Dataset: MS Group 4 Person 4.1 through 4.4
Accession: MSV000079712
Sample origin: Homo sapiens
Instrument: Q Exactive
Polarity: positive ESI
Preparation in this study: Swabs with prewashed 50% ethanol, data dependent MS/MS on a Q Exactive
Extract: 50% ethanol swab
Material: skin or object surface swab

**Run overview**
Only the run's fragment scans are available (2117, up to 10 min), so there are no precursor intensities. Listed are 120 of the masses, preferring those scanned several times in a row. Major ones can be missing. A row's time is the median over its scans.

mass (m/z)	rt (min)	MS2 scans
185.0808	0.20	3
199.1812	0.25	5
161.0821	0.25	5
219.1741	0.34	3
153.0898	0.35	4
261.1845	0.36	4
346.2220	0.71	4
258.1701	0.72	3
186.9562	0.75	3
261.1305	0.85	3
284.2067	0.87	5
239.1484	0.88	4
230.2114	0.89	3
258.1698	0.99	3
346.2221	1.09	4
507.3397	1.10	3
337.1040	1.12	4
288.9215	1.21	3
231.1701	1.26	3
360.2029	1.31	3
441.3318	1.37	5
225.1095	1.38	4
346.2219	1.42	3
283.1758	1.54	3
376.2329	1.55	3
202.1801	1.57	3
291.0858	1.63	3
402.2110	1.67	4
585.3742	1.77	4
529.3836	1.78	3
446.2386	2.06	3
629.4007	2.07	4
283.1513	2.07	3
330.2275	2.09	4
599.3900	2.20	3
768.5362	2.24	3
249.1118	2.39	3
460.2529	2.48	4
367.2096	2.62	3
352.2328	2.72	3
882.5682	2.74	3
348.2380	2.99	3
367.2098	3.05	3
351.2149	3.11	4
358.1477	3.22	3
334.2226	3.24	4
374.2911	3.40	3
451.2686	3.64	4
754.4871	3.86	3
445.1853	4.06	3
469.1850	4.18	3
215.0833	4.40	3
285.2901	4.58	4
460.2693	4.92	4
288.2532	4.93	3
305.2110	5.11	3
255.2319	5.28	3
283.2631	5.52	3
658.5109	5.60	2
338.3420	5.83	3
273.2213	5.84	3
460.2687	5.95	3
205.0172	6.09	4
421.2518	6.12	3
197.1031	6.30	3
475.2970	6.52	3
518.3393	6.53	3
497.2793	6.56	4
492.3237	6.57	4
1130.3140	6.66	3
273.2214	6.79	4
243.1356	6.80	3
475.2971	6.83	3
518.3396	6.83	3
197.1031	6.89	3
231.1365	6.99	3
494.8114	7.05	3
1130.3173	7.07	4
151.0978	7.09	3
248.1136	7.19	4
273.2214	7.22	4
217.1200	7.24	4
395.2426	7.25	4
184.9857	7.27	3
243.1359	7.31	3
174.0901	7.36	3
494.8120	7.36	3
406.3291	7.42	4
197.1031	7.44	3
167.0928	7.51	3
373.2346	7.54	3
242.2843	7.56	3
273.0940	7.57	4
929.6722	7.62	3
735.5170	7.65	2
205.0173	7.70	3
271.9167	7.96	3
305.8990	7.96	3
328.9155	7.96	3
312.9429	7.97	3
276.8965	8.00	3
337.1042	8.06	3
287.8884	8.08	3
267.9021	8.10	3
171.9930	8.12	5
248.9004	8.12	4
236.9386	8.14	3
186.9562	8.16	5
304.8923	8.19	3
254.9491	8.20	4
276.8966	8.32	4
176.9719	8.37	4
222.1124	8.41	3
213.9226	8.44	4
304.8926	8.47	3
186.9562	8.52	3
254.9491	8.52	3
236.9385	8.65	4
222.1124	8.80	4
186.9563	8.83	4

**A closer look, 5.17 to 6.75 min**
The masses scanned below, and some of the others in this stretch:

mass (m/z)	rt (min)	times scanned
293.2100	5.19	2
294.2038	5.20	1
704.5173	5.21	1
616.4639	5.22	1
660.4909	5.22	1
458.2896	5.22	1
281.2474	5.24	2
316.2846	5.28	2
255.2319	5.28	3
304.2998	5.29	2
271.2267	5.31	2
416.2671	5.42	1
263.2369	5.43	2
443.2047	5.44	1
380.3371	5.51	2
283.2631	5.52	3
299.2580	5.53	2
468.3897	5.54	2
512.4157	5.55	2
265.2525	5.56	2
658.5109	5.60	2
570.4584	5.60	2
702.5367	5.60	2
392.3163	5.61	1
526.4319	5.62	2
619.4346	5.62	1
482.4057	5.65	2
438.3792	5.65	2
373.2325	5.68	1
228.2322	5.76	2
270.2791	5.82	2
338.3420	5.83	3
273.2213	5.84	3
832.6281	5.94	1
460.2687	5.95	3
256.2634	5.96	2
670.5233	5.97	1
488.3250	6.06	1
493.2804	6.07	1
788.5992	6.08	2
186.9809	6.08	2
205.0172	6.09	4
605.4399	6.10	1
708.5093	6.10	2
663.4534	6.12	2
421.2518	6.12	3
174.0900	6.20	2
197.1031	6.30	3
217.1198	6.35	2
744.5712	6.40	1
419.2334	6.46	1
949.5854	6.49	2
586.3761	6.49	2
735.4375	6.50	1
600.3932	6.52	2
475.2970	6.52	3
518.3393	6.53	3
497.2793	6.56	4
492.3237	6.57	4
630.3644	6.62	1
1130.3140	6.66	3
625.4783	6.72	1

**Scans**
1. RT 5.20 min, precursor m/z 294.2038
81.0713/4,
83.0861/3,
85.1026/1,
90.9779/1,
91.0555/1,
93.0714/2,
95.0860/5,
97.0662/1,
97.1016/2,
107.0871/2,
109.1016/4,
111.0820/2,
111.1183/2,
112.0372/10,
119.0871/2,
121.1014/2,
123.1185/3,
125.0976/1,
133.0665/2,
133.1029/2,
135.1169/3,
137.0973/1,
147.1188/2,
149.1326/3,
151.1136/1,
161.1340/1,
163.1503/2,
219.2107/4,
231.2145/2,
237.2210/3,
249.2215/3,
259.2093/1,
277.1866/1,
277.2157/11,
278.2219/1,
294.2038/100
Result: The ion is C15H29NNaO3+. This ion alone may not settle the call.

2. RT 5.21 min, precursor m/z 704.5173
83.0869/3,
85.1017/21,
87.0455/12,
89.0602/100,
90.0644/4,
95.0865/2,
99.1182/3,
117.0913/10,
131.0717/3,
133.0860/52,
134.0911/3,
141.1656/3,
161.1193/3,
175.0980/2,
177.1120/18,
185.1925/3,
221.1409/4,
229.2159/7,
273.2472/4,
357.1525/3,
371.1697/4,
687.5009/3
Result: Tentatively CCCCCCCCCCOCCOCCOCCOCCOCCOCCOCCOCCOCCOCCOCCOCCO or a related isomer (C34H70O13, [M+NH4]+). Confidence 0.53. Likely class: Organooxygen compounds.
Annotated peaks: 229.2159: C14H29O2+; 177.1120: C8H17O4+; 133.0860: C6H13O3+; 117.0913: C6H13O2+; 89.0602: C4H9O2+; 85.1017: C6H13+

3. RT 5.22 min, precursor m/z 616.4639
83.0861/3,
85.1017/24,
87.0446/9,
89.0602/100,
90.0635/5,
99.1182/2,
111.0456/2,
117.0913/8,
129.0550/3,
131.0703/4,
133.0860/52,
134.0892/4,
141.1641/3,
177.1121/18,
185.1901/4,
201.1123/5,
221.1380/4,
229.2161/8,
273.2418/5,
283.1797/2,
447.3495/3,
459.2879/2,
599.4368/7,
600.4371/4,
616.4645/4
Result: Tentatively CCCCCCCCCCOCCOCCOCCOCCOCCOCCOCCOCCOCCOCCO or a related isomer (C30H62O11, [M+NH4]+). Confidence 0.52. Likely class: Organooxygen compounds.
Annotated peaks: 616.4645: precursor; 599.4368: C30H63O11+ loss of NH3; 229.2161: C14H29O2+; 201.1123: C10H17O4+; 177.1121: C8H17O4+; 133.0860: C6H13O3+; 117.0913: C6H13O2+; 89.0602: C4H9O2+; 87.0446: C4H7O2+; 85.1017: C6H13+
Chance of each structure for C30H62O11 [M+NH4]+: CCCCCCCCCCOCCOCCOCCOCCOCCOCCOCCOCCOCCOCCO: 0.41; not listed: 0.59

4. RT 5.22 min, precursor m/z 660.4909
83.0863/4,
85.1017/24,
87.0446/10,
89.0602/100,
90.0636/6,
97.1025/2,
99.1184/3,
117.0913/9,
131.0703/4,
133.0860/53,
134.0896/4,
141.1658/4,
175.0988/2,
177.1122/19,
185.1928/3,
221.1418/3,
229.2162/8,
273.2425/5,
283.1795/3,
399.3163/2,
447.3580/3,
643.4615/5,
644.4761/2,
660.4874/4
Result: Tentatively CCCCCCCCCCOCCOCCOCCOCCOCCOCCOCCOCCOCCOCCOCCO or a related isomer (C32H66O12, [M+NH4]+). Confidence 0.58. Likely class: Organooxygen compounds.
Annotated peaks: 660.4874: precursor; 643.4615: C32H67O12+ loss of NH3; 273.2425: C16H33O3+; 229.2162: C14H29O2+; 177.1122: C8H17O4+; 133.0860: C6H13O3+; 117.0913: C6H13O2+; 89.0602: C4H9O2+; 87.0446: C4H7O2+; 85.1017: C6H13+

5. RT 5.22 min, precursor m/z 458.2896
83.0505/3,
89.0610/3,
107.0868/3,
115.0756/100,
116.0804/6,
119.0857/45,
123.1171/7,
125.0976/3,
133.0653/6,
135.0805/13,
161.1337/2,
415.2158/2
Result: Best ion formula, uncertain: C27H40NO5+. This spectrum alone may not be enough to confirm it. Confidence 0.62.
Annotated peaks: 135.0805: C9H11O+; 133.0653: C9H9O+; 123.1171: C9H15+; 119.0857: C9H11+; 115.0756: C6H11O2+

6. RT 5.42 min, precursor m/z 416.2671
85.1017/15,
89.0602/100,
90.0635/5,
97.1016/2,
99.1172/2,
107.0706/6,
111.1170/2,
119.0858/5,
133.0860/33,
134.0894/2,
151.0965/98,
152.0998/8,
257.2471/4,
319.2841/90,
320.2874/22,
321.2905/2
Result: Likely 2-[2-(2-dodecoxyethoxy)ethoxy]ethyl hydrogen sulfate, CCCCCCCCCCCCOCCOCCOCCOS(=O)(=O)O or a close isomer (C18H38O7S, [M+NH4]+). Confidence 0.70. Likely class: Organic sulfuric acids and derivatives.
Annotated peaks: 319.2841: C18H39O4+ loss of H3NO3S; 257.2471: C16H33O2+; 151.0965: C6H15O4+; 133.0860: C6H13O3+; 119.0858: C9H11+; 107.0706: C4H11O3+; 89.0602: C4H9O2+; 85.1017: C6H13+

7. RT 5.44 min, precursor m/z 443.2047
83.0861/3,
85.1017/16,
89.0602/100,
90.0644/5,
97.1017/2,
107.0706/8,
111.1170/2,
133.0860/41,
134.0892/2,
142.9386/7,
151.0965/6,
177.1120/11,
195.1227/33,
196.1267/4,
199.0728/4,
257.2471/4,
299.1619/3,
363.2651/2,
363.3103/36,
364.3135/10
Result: Appears at about the same time as scan 6, and together they fit one molecule, C18H38O7S, as [M+NH4]+ there and [M+2Na-H]+ here. Going by this scan only: Fragments with one fitting formula: 133.0860 C6H13O3+, 107.0706 C4H11O3+, 89.0602 C4H9O2+, 85.1017 C6H13+. Often a marker: 133.0860 (polyethylene glycol unit), 89.0602 (polyethylene glycol unit); isomers are possible.

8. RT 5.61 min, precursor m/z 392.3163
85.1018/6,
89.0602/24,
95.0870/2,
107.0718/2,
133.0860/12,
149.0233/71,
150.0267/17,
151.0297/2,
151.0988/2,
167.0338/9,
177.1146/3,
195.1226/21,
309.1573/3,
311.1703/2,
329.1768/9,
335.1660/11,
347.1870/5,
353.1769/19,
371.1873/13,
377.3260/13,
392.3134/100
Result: Fragments with one fitting formula: 133.0860 C6H13O3+, 89.0602 C4H9O2+, 85.1018 C6H13+. Often a marker: 133.0860 (polyethylene glycol unit), 89.0602 (polyethylene glycol unit); isomers are possible.

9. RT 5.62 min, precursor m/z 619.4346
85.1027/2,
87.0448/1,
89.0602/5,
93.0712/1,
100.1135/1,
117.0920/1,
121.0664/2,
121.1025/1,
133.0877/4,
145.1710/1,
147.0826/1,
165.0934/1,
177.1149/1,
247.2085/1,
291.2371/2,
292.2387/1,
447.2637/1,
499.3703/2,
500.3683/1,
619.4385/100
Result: Fragments with one fitting formula: 89.0602 C4H9O2+, 87.0448 C4H7O2+. Often a marker: 89.0602 (polyethylene glycol unit); isomers are possible.

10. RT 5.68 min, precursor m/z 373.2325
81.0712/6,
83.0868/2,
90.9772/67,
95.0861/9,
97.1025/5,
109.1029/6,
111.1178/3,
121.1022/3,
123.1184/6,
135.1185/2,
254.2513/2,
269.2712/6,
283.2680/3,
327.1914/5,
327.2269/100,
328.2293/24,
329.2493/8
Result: Losses from the precursor: CH2O2 to 327.2269. Fragments with one fitting formula: 95.0861 C7H11+.

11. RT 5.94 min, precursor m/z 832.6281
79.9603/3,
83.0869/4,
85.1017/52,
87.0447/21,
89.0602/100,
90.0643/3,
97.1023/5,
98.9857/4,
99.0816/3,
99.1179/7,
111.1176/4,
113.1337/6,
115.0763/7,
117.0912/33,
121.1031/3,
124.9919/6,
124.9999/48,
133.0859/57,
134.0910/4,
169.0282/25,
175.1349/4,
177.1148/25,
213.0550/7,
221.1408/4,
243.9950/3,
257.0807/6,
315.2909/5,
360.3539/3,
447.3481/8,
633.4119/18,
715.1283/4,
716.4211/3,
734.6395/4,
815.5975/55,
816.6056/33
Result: Best ion formula, uncertain: C42H88NO14+. What was isolated is the M+2 isotope of that ion. Confidence 0.52.

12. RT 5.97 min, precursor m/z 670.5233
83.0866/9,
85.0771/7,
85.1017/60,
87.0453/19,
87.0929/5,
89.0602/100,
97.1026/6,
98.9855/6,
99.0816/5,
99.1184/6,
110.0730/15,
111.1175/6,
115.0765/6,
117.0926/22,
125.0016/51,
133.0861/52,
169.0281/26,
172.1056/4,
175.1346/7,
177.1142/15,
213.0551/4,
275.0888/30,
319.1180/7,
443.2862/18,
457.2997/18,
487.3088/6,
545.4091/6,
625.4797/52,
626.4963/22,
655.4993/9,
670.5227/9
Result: Fragments with one fitting formula: 133.0861 C6H13O3+, 111.1175 C8H15+, 89.0602 C4H9O2+, 85.1017 C6H13+. Often a marker: 133.0861 (polyethylene glycol unit), 89.0602 (polyethylene glycol unit); isomers are possible.

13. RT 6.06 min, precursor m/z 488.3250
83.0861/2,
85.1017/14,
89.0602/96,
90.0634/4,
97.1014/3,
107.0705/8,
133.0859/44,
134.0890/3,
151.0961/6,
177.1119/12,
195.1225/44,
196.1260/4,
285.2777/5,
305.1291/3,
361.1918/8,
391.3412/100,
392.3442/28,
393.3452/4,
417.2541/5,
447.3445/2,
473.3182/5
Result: Likely CCCCCCCCCCCCCCOCCOCCOCCOCCOS(=O)(=O)O or a close isomer (C22H46O8S, [M+NH4]+). Confidence 0.73. Likely class: Organic sulfuric acids and derivatives.
Annotated peaks: 391.3412: C22H47O5+ loss of H3NO3S; 195.1225: C8H19O5+; 177.1119: C8H17O4+; 151.0961: C6H15O4+; 133.0859: C6H13O3+; 107.0705: C4H11O3+; 89.0602: C4H9O2+; 85.1017: C6H13+

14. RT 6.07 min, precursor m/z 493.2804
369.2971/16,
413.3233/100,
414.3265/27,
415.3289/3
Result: Elutes with scan 13, and together they fit one molecule, C22H46O8S, as [M+NH4]+ there and [M+Na]+ here. Likely CCCCCCCCCCCCCCOCCOCCOCCOCCOS(=O)(=O)O or a close isomer (C22H46O8S, [M+Na]+). Confidence 0.74. Likely class: Organic sulfuric acids and derivatives.
Annotated peaks: 413.3233: C22H46NaO5+ loss of SO3; 369.2971: C20H42NaO4+

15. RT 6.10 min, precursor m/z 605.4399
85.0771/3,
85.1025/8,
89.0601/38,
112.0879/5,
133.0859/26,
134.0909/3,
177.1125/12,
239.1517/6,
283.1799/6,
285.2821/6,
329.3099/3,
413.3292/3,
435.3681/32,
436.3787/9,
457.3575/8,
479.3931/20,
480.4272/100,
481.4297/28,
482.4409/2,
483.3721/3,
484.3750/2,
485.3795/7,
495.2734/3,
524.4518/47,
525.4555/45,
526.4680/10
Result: Fragments with one fitting formula: 133.0859 C6H13O3+, 89.0601 C4H9O2+. Often a marker: 133.0859 (polyethylene glycol unit), 89.0601 (polyethylene glycol unit); isomers are possible.

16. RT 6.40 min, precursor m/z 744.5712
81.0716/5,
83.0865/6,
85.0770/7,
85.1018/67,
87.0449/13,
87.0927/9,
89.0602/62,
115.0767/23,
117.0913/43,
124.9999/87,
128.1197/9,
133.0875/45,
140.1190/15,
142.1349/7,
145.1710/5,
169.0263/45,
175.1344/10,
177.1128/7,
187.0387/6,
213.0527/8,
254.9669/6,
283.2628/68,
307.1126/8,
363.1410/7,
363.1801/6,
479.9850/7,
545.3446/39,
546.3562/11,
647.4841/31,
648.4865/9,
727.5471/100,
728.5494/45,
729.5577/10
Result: Losses from the precursor: NH3 to 727.5471. Fragments with one fitting formula: 117.0913 C6H13O2+, 89.0602 C4H9O2+, 87.0449 C4H7O2+, 85.1018 C6H13+. Often a marker: 89.0602 (polyethylene glycol unit); isomers are possible.

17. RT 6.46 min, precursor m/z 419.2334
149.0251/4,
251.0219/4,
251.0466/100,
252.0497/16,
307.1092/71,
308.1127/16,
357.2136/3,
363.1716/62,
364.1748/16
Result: Losses from the precursor: C4H8 to 363.1716. Formula candidates: C26H31N2O3+, score 0.43.

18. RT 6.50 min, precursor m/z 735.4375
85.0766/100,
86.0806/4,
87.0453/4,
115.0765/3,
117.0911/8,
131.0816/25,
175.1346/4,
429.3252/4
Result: Fragments with one fitting formula: 131.0816 C5H11N2O2+, 117.0911 C6H13O2+, 85.0766 C4H9N2+.

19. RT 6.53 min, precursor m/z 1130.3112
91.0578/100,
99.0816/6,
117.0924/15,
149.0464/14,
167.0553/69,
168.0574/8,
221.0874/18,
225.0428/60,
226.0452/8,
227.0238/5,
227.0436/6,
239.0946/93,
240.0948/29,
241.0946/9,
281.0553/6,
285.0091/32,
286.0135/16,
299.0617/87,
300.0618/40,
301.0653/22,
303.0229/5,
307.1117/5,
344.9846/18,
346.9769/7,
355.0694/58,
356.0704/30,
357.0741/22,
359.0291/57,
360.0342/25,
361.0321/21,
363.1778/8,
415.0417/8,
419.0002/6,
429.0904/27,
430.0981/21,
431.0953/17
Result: Reads as siloxane background ion. Confidence 0.95.

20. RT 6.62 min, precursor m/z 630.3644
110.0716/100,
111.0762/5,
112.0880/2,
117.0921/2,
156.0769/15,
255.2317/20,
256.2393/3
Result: Fragments with one fitting formula: 156.0769 C6H10N3O2+, 110.0716 C5H8N3+. Often a marker: 110.0716 (histidine immonium); isomers are possible.

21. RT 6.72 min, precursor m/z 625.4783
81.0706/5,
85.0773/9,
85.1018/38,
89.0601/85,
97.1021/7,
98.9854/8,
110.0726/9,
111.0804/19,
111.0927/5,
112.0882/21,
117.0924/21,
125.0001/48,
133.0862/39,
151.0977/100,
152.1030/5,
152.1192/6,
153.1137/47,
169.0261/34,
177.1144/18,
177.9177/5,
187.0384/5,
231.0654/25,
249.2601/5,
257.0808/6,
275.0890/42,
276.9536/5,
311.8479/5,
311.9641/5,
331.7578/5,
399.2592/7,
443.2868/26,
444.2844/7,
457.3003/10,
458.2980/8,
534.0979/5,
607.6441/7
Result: Fragments with one fitting formula: 153.1137 C7H13N4+, 133.0862 C6H13O3+, 111.0804 C7H11O+, 97.1021 C7H13+, 89.0601 C4H9O2+, 85.1018 C6H13+, 81.0706 C6H9+. Often a marker: 133.0862 (polyethylene glycol unit), 89.0601 (polyethylene glycol unit); isomers are possible.

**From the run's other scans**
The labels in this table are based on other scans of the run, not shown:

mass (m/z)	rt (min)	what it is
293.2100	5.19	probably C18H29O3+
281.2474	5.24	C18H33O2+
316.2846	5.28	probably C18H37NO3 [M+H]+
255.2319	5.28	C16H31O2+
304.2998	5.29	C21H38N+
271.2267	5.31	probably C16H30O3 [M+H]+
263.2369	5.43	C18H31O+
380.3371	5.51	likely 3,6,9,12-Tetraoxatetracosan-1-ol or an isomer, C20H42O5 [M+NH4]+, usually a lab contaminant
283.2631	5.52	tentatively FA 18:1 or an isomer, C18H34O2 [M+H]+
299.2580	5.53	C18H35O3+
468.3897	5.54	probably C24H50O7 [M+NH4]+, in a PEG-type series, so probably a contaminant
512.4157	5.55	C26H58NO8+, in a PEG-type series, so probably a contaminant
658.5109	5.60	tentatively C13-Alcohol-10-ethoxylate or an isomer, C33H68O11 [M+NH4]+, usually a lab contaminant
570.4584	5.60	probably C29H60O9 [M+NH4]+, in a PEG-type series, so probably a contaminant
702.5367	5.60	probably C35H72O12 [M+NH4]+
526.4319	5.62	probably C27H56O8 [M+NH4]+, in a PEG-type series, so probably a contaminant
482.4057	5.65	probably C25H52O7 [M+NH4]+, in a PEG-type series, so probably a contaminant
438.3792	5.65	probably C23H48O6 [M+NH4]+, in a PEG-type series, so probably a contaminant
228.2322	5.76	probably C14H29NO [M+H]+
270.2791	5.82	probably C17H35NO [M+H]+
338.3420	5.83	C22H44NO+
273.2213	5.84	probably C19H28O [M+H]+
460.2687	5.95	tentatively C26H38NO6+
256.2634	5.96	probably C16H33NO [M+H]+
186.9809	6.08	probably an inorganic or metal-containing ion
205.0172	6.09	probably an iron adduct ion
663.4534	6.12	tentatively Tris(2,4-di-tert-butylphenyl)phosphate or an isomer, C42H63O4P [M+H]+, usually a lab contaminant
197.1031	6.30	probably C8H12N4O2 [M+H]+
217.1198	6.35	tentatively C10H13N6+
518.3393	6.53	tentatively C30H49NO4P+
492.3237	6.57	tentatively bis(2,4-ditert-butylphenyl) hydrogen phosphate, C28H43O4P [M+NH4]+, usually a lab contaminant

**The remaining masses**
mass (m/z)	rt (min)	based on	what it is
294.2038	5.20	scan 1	probably C15H29NNaO3+
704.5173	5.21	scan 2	tentatively CCCCCCCCCCOCCOCCOCCOCCOCCOCCOCCOCCOCCOCCOCCOCCO or an isomer, C34H70O13 [M+NH4]+, usually a lab contaminant
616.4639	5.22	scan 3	tentatively CCCCCCCCCCOCCOCCOCCOCCOCCOCCOCCOCCOCCOCCO or an isomer, C30H62O11 [M+NH4]+, usually a lab contaminant
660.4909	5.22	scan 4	tentatively CCCCCCCCCCOCCOCCOCCOCCOCCOCCOCCOCCOCCOCCOCCO or an isomer, C32H66O12 [M+NH4]+, usually a lab contaminant
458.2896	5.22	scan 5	tentatively C27H40NO5+
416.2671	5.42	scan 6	likely 2-[2-(2-dodecoxyethoxy)ethoxy]ethyl hydrogen sulfate or an isomer, C18H38O7S [M+NH4]+, usually a lab contaminant
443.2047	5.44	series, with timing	probably [M+2Na-H]+ of the molecule that gives 416.2671 (C18H38O7S), usually a lab contaminant
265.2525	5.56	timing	probably [M+H-H2O]+ of the molecule that gives 283.2631 (tentatively FA 18:1 or an isomer)
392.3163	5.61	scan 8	not assigned
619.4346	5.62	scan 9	not assigned
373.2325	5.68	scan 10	not assigned
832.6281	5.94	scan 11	perhaps an isotope peak of C42H88NO14+
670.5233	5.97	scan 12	not assigned
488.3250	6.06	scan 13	likely CCCCCCCCCCCCCCOCCOCCOCCOCCOS(=O)(=O)O or an isomer, C22H46O8S [M+NH4]+, usually a lab contaminant
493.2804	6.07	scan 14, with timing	probably [M+Na]+ of the molecule that gives 488.3250 (likely CCCCCCCCCCCCCCOCCOCCOCCOCCOS(=O)(=O)O or an isomer), usually a lab contaminant
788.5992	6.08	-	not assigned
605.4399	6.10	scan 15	not assigned
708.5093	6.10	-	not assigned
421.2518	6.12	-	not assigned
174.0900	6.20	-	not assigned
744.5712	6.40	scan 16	not assigned
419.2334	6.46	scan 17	not assigned
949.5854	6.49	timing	probably [2M+H]+ of the molecule that gives 492.3237 (C28H43O4P), usually a lab contaminant
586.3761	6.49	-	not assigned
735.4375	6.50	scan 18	not assigned
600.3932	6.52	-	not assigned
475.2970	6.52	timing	probably [M+H]+ of the molecule that gives 492.3237 (C28H43O4P), usually a lab contaminant
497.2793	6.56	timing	probably [M+Na]+ of the molecule that gives 492.3237 (C28H43O4P), usually a lab contaminant
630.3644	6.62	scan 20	not assigned
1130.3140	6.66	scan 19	probably a siloxane background ion
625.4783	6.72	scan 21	not assigned

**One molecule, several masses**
- At 5.42 min, 2 masses probably come from one molecule, likely 2-[2-(2-dodecoxyethoxy)ethoxy]ethyl hydrogen sulfate or an isomer (C18H38O7S), usually a lab contaminant: 416.2671 [M+NH4]+ and 443.2047 [M+2Na-H]+.
- At 5.52 min, 2 masses probably come from one molecule, tentatively FA 18:1 or an isomer (C18H34O2): 283.2631 [M+H]+ and 265.2525 [M+H-H2O]+.
- At 6.06 min, 2 masses probably come from one molecule, likely CCCCCCCCCCCCCCOCCOCCOCCOCCOS(=O)(=O)O or an isomer (C22H46O8S), usually a lab contaminant: 488.3250 [M+NH4]+ and 493.2804 [M+Na]+.
- At 6.57 min, 4 masses probably come from one molecule, tentatively bis(2,4-ditert-butylphenyl) hydrogen phosphate (C28H43O4P), usually a lab contaminant: 492.3237 [M+NH4]+, 475.2970 [M+H]+, 497.2793 [M+Na]+ and 949.5854 [2M+H]+.